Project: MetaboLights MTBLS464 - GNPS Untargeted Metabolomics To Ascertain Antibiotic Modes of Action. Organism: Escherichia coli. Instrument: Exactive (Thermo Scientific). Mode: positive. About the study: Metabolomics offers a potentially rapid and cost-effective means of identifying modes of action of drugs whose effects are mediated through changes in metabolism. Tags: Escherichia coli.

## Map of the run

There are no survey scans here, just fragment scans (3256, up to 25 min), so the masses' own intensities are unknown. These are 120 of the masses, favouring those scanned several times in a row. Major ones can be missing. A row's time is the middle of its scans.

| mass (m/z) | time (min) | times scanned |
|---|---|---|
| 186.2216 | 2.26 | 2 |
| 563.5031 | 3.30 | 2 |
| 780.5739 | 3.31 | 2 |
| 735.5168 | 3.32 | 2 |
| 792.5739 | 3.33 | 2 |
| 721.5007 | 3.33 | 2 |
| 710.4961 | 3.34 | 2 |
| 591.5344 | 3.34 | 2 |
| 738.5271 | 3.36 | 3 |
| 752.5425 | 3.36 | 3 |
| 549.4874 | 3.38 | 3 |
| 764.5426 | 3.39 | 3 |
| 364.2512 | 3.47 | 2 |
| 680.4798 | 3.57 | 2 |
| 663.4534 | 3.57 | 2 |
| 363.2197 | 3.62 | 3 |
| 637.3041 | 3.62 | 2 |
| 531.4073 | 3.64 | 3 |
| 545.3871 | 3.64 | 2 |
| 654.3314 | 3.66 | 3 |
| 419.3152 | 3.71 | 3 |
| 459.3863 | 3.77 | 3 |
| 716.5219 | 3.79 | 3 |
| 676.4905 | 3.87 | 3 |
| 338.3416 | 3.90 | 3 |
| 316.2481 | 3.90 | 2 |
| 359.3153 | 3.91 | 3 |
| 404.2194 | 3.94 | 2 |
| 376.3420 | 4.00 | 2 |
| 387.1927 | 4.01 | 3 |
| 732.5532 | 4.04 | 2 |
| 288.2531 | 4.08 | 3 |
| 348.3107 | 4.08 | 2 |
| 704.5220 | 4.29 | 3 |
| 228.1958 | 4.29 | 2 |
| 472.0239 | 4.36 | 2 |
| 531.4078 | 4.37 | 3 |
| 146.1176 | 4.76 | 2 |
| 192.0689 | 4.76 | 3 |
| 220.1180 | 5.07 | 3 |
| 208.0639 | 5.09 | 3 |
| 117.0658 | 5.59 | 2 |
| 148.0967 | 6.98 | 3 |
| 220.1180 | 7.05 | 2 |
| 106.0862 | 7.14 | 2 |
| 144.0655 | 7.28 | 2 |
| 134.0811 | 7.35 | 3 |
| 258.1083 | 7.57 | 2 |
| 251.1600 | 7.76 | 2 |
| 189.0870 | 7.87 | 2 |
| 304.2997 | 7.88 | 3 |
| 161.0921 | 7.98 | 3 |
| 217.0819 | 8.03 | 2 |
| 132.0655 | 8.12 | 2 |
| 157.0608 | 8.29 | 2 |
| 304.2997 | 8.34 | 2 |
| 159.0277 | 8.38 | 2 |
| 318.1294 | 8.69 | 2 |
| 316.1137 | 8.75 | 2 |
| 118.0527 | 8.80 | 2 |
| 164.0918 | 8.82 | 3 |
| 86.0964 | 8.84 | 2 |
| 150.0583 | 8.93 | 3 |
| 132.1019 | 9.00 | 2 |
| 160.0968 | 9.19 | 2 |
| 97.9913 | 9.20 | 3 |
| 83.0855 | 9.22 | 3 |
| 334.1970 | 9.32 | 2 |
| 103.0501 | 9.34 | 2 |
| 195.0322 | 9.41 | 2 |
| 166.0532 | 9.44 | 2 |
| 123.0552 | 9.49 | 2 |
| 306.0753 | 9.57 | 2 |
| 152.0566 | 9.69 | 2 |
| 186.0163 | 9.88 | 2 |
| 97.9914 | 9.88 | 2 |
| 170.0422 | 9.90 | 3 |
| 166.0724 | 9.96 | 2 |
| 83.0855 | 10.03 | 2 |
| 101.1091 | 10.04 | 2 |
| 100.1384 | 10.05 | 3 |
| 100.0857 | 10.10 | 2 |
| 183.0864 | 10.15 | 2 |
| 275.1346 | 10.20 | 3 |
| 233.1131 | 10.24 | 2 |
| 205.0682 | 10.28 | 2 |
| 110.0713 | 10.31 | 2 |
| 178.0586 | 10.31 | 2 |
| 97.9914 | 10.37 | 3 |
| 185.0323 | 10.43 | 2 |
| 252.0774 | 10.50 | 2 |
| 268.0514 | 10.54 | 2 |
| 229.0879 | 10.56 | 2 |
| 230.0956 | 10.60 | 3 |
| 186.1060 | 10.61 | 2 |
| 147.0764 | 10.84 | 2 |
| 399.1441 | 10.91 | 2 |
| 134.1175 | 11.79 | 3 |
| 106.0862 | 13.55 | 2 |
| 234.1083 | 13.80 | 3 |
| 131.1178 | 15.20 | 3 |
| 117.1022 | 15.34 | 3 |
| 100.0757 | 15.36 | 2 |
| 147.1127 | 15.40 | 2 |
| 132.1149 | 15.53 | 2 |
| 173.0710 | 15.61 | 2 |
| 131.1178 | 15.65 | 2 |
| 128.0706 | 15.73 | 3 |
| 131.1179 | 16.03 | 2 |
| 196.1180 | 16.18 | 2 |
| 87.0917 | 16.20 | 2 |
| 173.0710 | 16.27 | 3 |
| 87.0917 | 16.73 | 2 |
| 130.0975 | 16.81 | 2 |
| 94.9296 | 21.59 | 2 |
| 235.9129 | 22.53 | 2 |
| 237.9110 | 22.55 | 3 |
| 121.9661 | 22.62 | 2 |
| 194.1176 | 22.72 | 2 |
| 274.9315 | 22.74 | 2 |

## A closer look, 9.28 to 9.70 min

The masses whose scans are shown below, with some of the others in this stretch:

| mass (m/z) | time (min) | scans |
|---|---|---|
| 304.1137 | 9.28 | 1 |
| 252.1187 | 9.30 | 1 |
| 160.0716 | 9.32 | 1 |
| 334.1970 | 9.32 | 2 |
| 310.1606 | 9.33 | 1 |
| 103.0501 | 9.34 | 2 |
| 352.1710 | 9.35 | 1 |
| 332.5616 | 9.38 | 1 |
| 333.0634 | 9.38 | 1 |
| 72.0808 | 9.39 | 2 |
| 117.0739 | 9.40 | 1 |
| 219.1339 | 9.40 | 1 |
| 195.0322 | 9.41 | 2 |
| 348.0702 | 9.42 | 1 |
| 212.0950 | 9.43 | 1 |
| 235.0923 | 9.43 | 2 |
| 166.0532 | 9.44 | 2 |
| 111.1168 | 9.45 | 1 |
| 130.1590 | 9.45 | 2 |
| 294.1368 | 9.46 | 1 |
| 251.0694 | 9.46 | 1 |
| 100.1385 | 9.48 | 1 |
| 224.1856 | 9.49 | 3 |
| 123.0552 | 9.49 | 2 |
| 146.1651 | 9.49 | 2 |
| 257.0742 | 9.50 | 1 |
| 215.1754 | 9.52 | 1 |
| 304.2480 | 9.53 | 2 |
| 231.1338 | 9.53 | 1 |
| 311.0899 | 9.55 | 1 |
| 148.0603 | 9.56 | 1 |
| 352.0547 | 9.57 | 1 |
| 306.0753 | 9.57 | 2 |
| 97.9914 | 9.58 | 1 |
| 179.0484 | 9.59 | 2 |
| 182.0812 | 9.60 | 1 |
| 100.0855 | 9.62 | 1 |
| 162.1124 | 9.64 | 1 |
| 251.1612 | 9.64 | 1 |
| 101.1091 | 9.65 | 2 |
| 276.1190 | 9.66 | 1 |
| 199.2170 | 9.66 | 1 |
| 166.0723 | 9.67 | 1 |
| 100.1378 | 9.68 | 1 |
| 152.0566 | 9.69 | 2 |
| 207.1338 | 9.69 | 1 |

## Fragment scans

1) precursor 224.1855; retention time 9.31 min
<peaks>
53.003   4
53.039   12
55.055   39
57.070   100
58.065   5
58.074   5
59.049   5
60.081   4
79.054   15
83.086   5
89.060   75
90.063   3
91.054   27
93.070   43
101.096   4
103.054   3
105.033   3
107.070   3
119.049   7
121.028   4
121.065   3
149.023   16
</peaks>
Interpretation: C10H22O4, seen as [M+NH4]+; assigned to Triethylene glycol monobutyl ether, CCCCOCCOCCOCCO. (p = 0.97). Class: Organooxygen compounds.
Chance of each structure for C10H22O4 [M+NH4]+: Triethylene glycol monobutyl ether, CCCCOCCOCCOCCO, p=97%; something else, p=3%
Peaks: 53.039 = C4H5+; 55.055 = C4H7+; 57.070 = C4H9+ (*CCCC); 59.049 = C3H7O+; 79.054 = C6H7+; 83.086 = C6H11+; 89.060 = C4H9O2+ (*CCOCCO); 91.054 = C7H7+; 93.070 = C7H9+; 101.096 = C6H13O+ (*CCOCCCC)

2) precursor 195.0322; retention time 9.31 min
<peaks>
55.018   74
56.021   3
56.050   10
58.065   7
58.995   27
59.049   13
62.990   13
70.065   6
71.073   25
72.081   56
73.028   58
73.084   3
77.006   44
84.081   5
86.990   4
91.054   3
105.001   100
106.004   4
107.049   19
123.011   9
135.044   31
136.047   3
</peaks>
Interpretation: Ion C6H11O5S+, likely [M+H]+ of C6H10O5S; structure open. (p = 0.89).
Chance of each structure for C6H10O5S [M+H]+: 3-(2-carboxyethylsulfinyl)propanoic acid, O=C(O)CCS(=O)CCC(=O)O, p=40%; something else, p=60%
Peaks: 55.018 = C3H3O+; 58.995 = C2H3S+; 59.049 = C3H7O+; 62.990 = CH3OS+; 73.028 = C3H5O2+; 77.006 = C2H5OS+; 105.001 = C3H5O2S+ loss of C3H6O3; 123.011 = C3H7O3S+ loss of C3H4O2

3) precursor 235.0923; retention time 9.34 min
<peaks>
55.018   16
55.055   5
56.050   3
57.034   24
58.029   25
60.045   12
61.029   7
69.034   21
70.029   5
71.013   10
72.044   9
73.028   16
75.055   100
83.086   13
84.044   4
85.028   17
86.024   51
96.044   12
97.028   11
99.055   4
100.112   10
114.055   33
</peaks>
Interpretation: Ion C8H15N2O6+, likely [M+H]+ of C8H14N2O6; structure open. (p = 0.98).
Chance of each structure for C8H14N2O6 [M+H]+: O=CNCC(=O)NC1OC(CO)C(O)C1O, p=28%; NC(=O)CN(C=O)C1OC(CO)C(O)C1O, p=14%; something else, p=58%
Peaks: 55.018 = C3H3O+; 55.055 = C4H7+; 57.034 = C3H5O+; 58.029 = C2H4NO+; 60.045 = C2H6NO+; 61.029 = C2H5O2+; 69.034 = C4H5O+; 70.029 = C3H4NO+; 71.013 = C3H3O2+; 72.044 = C3H6NO+; 73.028 = C3H5O2+; 75.055 = C2H7N2O+; 83.086 = C6H11+; 85.028 = C4H5O2+; 86.024 = C3H4NO2+; 96.044 = C5H6NO+; 97.028 = C5H5O2+; 100.112 = C6H14N+; 114.055 = C5H8NO2+

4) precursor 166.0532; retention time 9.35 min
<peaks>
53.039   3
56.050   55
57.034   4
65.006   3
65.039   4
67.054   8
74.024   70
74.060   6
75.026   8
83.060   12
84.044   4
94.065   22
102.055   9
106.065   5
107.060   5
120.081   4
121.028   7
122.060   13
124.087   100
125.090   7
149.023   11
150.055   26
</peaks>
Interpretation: The ion is C5H12NO3S+. A better scan would help confirm this. Some main peaks are unassigned, so the spectrum may be mixed.

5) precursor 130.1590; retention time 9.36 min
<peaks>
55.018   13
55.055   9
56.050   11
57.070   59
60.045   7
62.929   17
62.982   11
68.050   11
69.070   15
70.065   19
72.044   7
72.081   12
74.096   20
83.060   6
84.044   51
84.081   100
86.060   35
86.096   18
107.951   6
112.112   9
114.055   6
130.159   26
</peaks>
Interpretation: Best ion formula, uncertain: C8H20N+. Some main peaks are unassigned, so the spectrum may be mixed.

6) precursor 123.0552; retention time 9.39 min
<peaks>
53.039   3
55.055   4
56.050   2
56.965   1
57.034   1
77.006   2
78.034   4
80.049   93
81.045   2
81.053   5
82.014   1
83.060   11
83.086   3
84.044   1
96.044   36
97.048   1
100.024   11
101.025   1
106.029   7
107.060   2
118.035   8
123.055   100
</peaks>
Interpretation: [M+H]+ of C6H6N2O. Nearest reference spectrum Nicotinamide, NC(=O)c1cccnc1; the fit is partial, so an isomer is as likely. Ambiguous: Isonicotinamide (NC(=O)c1ccncc1) fits too.
Peaks: 53.039 = C4H5+ loss of C2H2N2O; 78.034 = C5H4N+ loss of CH3NO; 80.049 = C5H6N+ loss of HNCO; 96.044 = C5H6NO+ loss of HCN; 106.029 = C6H4NO+ loss of NH3; 123.055 = C6H7N2O+ (precursor)

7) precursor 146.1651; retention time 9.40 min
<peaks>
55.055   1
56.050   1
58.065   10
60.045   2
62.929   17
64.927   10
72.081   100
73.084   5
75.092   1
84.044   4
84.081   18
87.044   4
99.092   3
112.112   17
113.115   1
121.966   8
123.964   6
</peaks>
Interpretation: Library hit: spermidine; C7H19N3; [M+H]+; C(CN)CNCCCCN.
Peaks: 58.065 = C3H8N+ loss of C4H12N2; 72.081 = C4H10N+ (*CCCCN)

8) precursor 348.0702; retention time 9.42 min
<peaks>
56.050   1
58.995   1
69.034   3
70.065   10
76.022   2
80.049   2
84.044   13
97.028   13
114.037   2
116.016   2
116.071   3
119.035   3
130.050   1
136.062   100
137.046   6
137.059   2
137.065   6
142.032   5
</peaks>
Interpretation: [M+H]+ of C10H14N5O7P. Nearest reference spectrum adenosine 5'-monophosphate, OC1C(COP(=O)(O)O)OC(n2cnc3c(N)ncnc32)C1O; the fit is partial, so an isomer is as likely. Alternative with the same formula: 3'-AMP (Nc1ncnc2c1ncn2C1OC(CO)C(OP(=O)(O)O)C1O).
Peaks: 69.034 = C4H5O+; 97.028 = C5H5O2+; 119.035 = C5H3N4+; 136.062 = C5H6N5+; 137.046 = C5H5N4O+

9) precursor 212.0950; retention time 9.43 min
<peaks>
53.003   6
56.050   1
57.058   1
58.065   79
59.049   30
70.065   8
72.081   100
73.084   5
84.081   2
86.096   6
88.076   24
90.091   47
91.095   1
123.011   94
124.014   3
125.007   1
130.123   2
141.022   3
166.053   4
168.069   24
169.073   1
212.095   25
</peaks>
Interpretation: The ion is C7H18NO4S+. (p = 1.00).
Peaks: 53.003 = C3HO+; 58.065 = C3H8N+; 59.049 = C3H7O+; 70.065 = C4H8N+; 72.081 = C4H10N+; 86.096 = C5H12N+; 88.076 = C4H10NO+; 90.091 = C4H12NO+; 123.011 = C3H7O3S+ loss of C4H11NO; 168.069 = C5H14NO3S+ loss of C2H4O; 212.095 = C7H18NO4S+ (precursor)

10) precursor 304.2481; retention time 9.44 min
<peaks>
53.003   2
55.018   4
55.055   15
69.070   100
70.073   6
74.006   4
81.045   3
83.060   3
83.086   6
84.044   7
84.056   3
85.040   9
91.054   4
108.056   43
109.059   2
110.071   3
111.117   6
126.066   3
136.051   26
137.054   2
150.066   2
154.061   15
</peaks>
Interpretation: [M+NH4]+ of C16H30O4; best candidate, uncertain: 2,2,4-Trimethyl-1,3-pentadienol diisobutyrate, CC(C)C(=O)OCC(C)(C)C(OC(=O)C(C)C)C(C)C. A better scan would help confirm this. (p = 0.52).
Chance of each structure for C16H30O4 [M+NH4]+: 2,2,4-Trimethyl-1,3-pentadienol diisobutyrate, CC(C)C(=O)OCC(C)(C)C(OC(=O)C(C)C)C(C)C, p=52%; (3-butanoyloxy-2,2,4-trimethylpentyl) butanoate, CCCC(=O)OCC(C)(C)C(OC(=O)CCC)C(C)C, p=3%; something else, p=45%
Peaks: 55.055 = C4H7+; 69.070 = C5H9+; 83.086 = C6H11+; 111.117 = C8H15+

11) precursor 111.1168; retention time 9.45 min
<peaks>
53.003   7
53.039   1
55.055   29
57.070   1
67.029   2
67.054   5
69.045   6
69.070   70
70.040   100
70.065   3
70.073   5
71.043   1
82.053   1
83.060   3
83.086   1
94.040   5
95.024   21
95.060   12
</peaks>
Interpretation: The ion is C8H15+. Some main peaks are unassigned, so the spectrum may be mixed.

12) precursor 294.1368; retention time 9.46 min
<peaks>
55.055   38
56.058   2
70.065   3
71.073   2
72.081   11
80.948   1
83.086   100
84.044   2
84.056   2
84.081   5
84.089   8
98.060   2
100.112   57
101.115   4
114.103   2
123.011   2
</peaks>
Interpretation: Low-mass fragments fit 100.112 C6H14N+, 83.086 C6H11+, 72.081 C4H10N+, 55.055 C4H7+. Ranked ion formulas (unconfirmed): C12H24NO5S+, score 0.30. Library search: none.

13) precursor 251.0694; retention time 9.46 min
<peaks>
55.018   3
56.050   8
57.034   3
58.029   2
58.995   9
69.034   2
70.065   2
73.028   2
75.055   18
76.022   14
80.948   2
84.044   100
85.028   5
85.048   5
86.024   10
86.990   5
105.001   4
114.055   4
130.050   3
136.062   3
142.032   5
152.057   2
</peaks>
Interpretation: Level 3: C8H14N2O5S | [M+H]+ | gamma-Glutamylcysteine or isomer | C(=O)(O)C(N)CCC(=O)NC(CS)C(=O)O.
Peaks: 56.050 = C3H6N+; 58.995 = C2H3S+; 76.022 = C2H6NS+; 84.044 = C4H6NO+; 86.990 = C3H3OS+; 105.001 = C3H5O2S+; 130.050 = C5H8NO3+; 142.032 = C6H8NOS+

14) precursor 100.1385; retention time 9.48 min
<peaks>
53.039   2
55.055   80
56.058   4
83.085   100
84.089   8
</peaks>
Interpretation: No formula scored well. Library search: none.

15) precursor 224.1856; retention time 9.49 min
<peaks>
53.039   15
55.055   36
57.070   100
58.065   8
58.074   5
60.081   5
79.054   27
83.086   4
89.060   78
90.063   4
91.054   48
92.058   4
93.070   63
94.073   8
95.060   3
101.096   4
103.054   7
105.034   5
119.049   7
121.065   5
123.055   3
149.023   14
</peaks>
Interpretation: C10H22O4, seen as [M+NH4]+; assigned to Triethylene glycol monobutyl ether, CCCCOCCOCCOCCO. (p = 0.95).
Chance of each structure for C10H22O4 [M+NH4]+: Triethylene glycol monobutyl ether, CCCCOCCOCCOCCO, p=95%; something else, p=5%
Peaks: 53.039 = C4H5+; 55.055 = C4H7+; 57.070 = C4H9+ (*CCCC); 79.054 = C6H7+; 83.086 = C6H11+; 89.060 = C4H9O2+ (*CCOCCO); 91.054 = C7H7+; 93.070 = C7H9+

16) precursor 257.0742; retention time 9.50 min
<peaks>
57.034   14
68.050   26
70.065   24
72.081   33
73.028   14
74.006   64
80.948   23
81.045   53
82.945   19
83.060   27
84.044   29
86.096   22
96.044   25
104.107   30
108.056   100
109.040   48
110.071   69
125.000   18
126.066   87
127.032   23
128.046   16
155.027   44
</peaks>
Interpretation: Elutes with scan 3, and together they fit one molecule, C8H14N2O6, as [M+H]+ there and [M+Na]+ here. The ion is then C8H14N2NaO6+.

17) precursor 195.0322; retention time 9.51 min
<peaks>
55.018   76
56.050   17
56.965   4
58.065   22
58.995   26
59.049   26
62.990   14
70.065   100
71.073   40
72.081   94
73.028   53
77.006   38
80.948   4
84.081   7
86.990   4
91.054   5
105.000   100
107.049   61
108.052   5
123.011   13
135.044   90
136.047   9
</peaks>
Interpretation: Losses from the precursor: C5H8O4 to 62.990. Low-mass fragments fit 107.049 C7H7O+, 73.028 C3H5O2+, 59.049 C3H7O+, 56.050 C3H6N+, 55.018 C3H3O+. No formula scored well. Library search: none.

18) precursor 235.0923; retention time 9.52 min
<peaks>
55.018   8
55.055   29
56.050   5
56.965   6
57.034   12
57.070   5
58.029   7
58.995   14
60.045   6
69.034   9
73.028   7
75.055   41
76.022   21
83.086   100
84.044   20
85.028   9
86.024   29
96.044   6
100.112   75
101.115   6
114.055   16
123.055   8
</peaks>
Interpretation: Best ion formula, uncertain: C8H15N2O6+. (p = 0.57).
Peaks: 55.018 = C3H3O+; 55.055 = C4H7+; 56.050 = C3H6N+; 57.034 = C3H5O+; 57.070 = C4H9+; 58.029 = C2H4NO+; 60.045 = C2H6NO+; 69.034 = C4H5O+; 73.028 = C3H5O2+; 75.055 = C2H7N2O+; 83.086 = C6H11+; 84.044 = C4H6NO+; 85.028 = C4H5O2+; 86.024 = C3H4NO2+; 96.044 = C5H6NO+; 100.112 = C6H14N+; 114.055 = C5H8NO2+; 123.055 = C6H7N2O+

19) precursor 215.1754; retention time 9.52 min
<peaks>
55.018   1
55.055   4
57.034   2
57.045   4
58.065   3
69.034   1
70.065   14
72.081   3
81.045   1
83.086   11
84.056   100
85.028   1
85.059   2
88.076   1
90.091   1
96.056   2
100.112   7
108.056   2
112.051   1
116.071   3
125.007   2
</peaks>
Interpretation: Low-mass fragments fit 100.112 C6H14N+, 83.086 C6H11+, 70.065 C4H8N+. No formula scored well. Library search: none.

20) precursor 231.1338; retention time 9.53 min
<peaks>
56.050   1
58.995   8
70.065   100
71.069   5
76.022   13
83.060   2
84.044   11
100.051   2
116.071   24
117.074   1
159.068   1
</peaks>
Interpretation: The ion is C10H19N2O4+. (p = 1.00). Class: Carboxylic acids and derivatives.
Peaks: 70.065 = C4H8N+; 84.044 = C4H6NO+; 116.071 = C5H10NO2+

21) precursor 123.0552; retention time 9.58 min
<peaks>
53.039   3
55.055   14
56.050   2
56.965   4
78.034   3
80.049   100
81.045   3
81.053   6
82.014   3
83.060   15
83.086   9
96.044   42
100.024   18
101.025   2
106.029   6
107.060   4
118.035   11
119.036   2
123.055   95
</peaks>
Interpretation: [M+H]+ of C6H6N2O. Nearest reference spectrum Nicotinamide, NC(=O)c1cccnc1; the fit is partial, so an isomer is as likely. Could also be Isonicotinamide (NC(=O)c1ccncc1).
Peaks: 53.039 = C4H5+ loss of C2H2N2O; 78.034 = C5H4N+ loss of CH3NO; 80.049 = C5H6N+ loss of HNCO; 96.044 = C5H6NO+ loss of HCN; 106.029 = C6H4NO+ loss of NH3; 123.055 = C6H7N2O+ (precursor)

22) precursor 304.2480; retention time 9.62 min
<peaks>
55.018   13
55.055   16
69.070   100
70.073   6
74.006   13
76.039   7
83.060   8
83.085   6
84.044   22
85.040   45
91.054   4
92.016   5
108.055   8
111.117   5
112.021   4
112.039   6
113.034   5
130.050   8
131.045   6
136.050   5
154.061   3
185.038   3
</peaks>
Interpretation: The ion is C16H34NO4+. (p = 0.98).
Peaks: 55.018 = C3H3O+; 55.055 = C4H7+; 69.070 = C5H9+; 83.085 = C6H11+; 111.117 = C8H15+

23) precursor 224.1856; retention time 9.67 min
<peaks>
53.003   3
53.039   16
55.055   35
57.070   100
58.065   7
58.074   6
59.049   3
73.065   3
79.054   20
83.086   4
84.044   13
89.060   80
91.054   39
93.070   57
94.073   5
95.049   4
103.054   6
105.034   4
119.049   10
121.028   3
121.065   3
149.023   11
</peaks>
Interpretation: C10H22O4, seen as [M+NH4]+; assigned to Triethylene glycol monobutyl ether, CCCCOCCOCCOCCO. (p = 0.96).
Chance of each structure for C10H22O4 [M+NH4]+: Triethylene glycol monobutyl ether, CCCCOCCOCCOCCO, p=96%; something else, p=4%
Peaks: 53.039 = C4H5+; 55.055 = C4H7+; 57.070 = C4H9+ (*CCCC); 79.054 = C6H7+; 83.086 = C6H11+; 89.060 = C4H9O2+ (*CCOCCO); 91.054 = C7H7+; 93.070 = C7H9+; 95.049 = C6H7O+

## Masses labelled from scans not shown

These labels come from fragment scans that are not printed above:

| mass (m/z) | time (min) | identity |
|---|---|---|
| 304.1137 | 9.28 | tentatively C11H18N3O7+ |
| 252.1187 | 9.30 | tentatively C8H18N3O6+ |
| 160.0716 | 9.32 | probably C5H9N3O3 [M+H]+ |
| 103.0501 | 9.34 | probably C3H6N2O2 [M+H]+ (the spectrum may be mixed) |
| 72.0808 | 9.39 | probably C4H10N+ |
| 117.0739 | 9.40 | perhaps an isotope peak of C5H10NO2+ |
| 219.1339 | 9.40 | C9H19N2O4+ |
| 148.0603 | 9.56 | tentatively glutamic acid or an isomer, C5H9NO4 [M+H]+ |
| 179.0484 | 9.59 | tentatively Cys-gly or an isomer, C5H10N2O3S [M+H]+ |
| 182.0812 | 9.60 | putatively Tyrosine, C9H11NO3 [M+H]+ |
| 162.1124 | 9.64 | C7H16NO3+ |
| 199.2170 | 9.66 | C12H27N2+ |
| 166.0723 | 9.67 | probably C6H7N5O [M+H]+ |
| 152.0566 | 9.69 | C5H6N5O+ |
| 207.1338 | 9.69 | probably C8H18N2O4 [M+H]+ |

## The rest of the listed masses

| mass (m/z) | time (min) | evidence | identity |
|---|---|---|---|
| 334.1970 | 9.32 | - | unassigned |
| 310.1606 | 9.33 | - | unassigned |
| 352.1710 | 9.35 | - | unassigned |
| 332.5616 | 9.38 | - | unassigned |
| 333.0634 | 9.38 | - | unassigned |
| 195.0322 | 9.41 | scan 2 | probably C6H10O5S [M+H]+ |
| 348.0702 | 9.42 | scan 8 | tentatively adenosine 5'-monophosphate or an isomer, C10H14N5O7P [M+H]+ |
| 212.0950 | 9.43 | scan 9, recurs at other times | C7H18NO4S+ (perhaps background, or a peak's tail) |
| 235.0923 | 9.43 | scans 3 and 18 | probably C8H14N2O6 [M+H]+ |
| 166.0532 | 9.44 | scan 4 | probably C5H12NO3S+ (the spectrum may be mixed) |
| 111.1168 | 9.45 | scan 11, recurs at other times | probably C8H15+ (the spectrum may be mixed) (perhaps background, or a peak's tail) |
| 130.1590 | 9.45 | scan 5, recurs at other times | tentatively C8H20N+ (the spectrum may be mixed) (perhaps background, or a peak's tail) |
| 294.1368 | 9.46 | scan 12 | unassigned |
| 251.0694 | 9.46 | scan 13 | tentatively gamma-Glutamylcysteine or an isomer, C8H14N2O5S [M+H]+ |
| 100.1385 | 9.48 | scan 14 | unassigned |
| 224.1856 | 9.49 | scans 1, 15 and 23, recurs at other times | Triethylene glycol monobutyl ether, C10H22O4 [M+NH4]+, usually a lab contaminant (perhaps background, or a peak's tail) |
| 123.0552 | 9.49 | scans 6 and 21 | tentatively Nicotinamide or an isomer, C6H6N2O [M+H]+ |
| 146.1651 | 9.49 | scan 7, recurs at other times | putatively spermidine, C7H19N3 [M+H]+ (perhaps background, or a peak's tail) |
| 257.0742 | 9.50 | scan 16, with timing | probably [M+Na]+ of the molecule that gives 235.0923 (C8H14N2O6) |
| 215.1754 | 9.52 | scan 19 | unassigned |
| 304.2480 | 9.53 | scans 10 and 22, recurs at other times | tentatively 2,2,4-Trimethyl-1,3-pentadienol diisobutyrate, C16H30O4 [M+NH4]+, usually a lab contaminant (perhaps background, or a peak's tail) |
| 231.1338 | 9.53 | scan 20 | C10H19N2O4+ |
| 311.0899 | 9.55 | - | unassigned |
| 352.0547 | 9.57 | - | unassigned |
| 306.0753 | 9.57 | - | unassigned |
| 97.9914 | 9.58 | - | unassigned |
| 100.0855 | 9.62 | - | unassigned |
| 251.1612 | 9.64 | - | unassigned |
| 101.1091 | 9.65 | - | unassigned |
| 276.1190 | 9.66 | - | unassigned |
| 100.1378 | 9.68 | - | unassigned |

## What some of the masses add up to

- At 9.43 min, 2 masses probably come from one molecule, C8H14N2O6: 235.0923 [M+H]+ and 257.0742 [M+Na]+.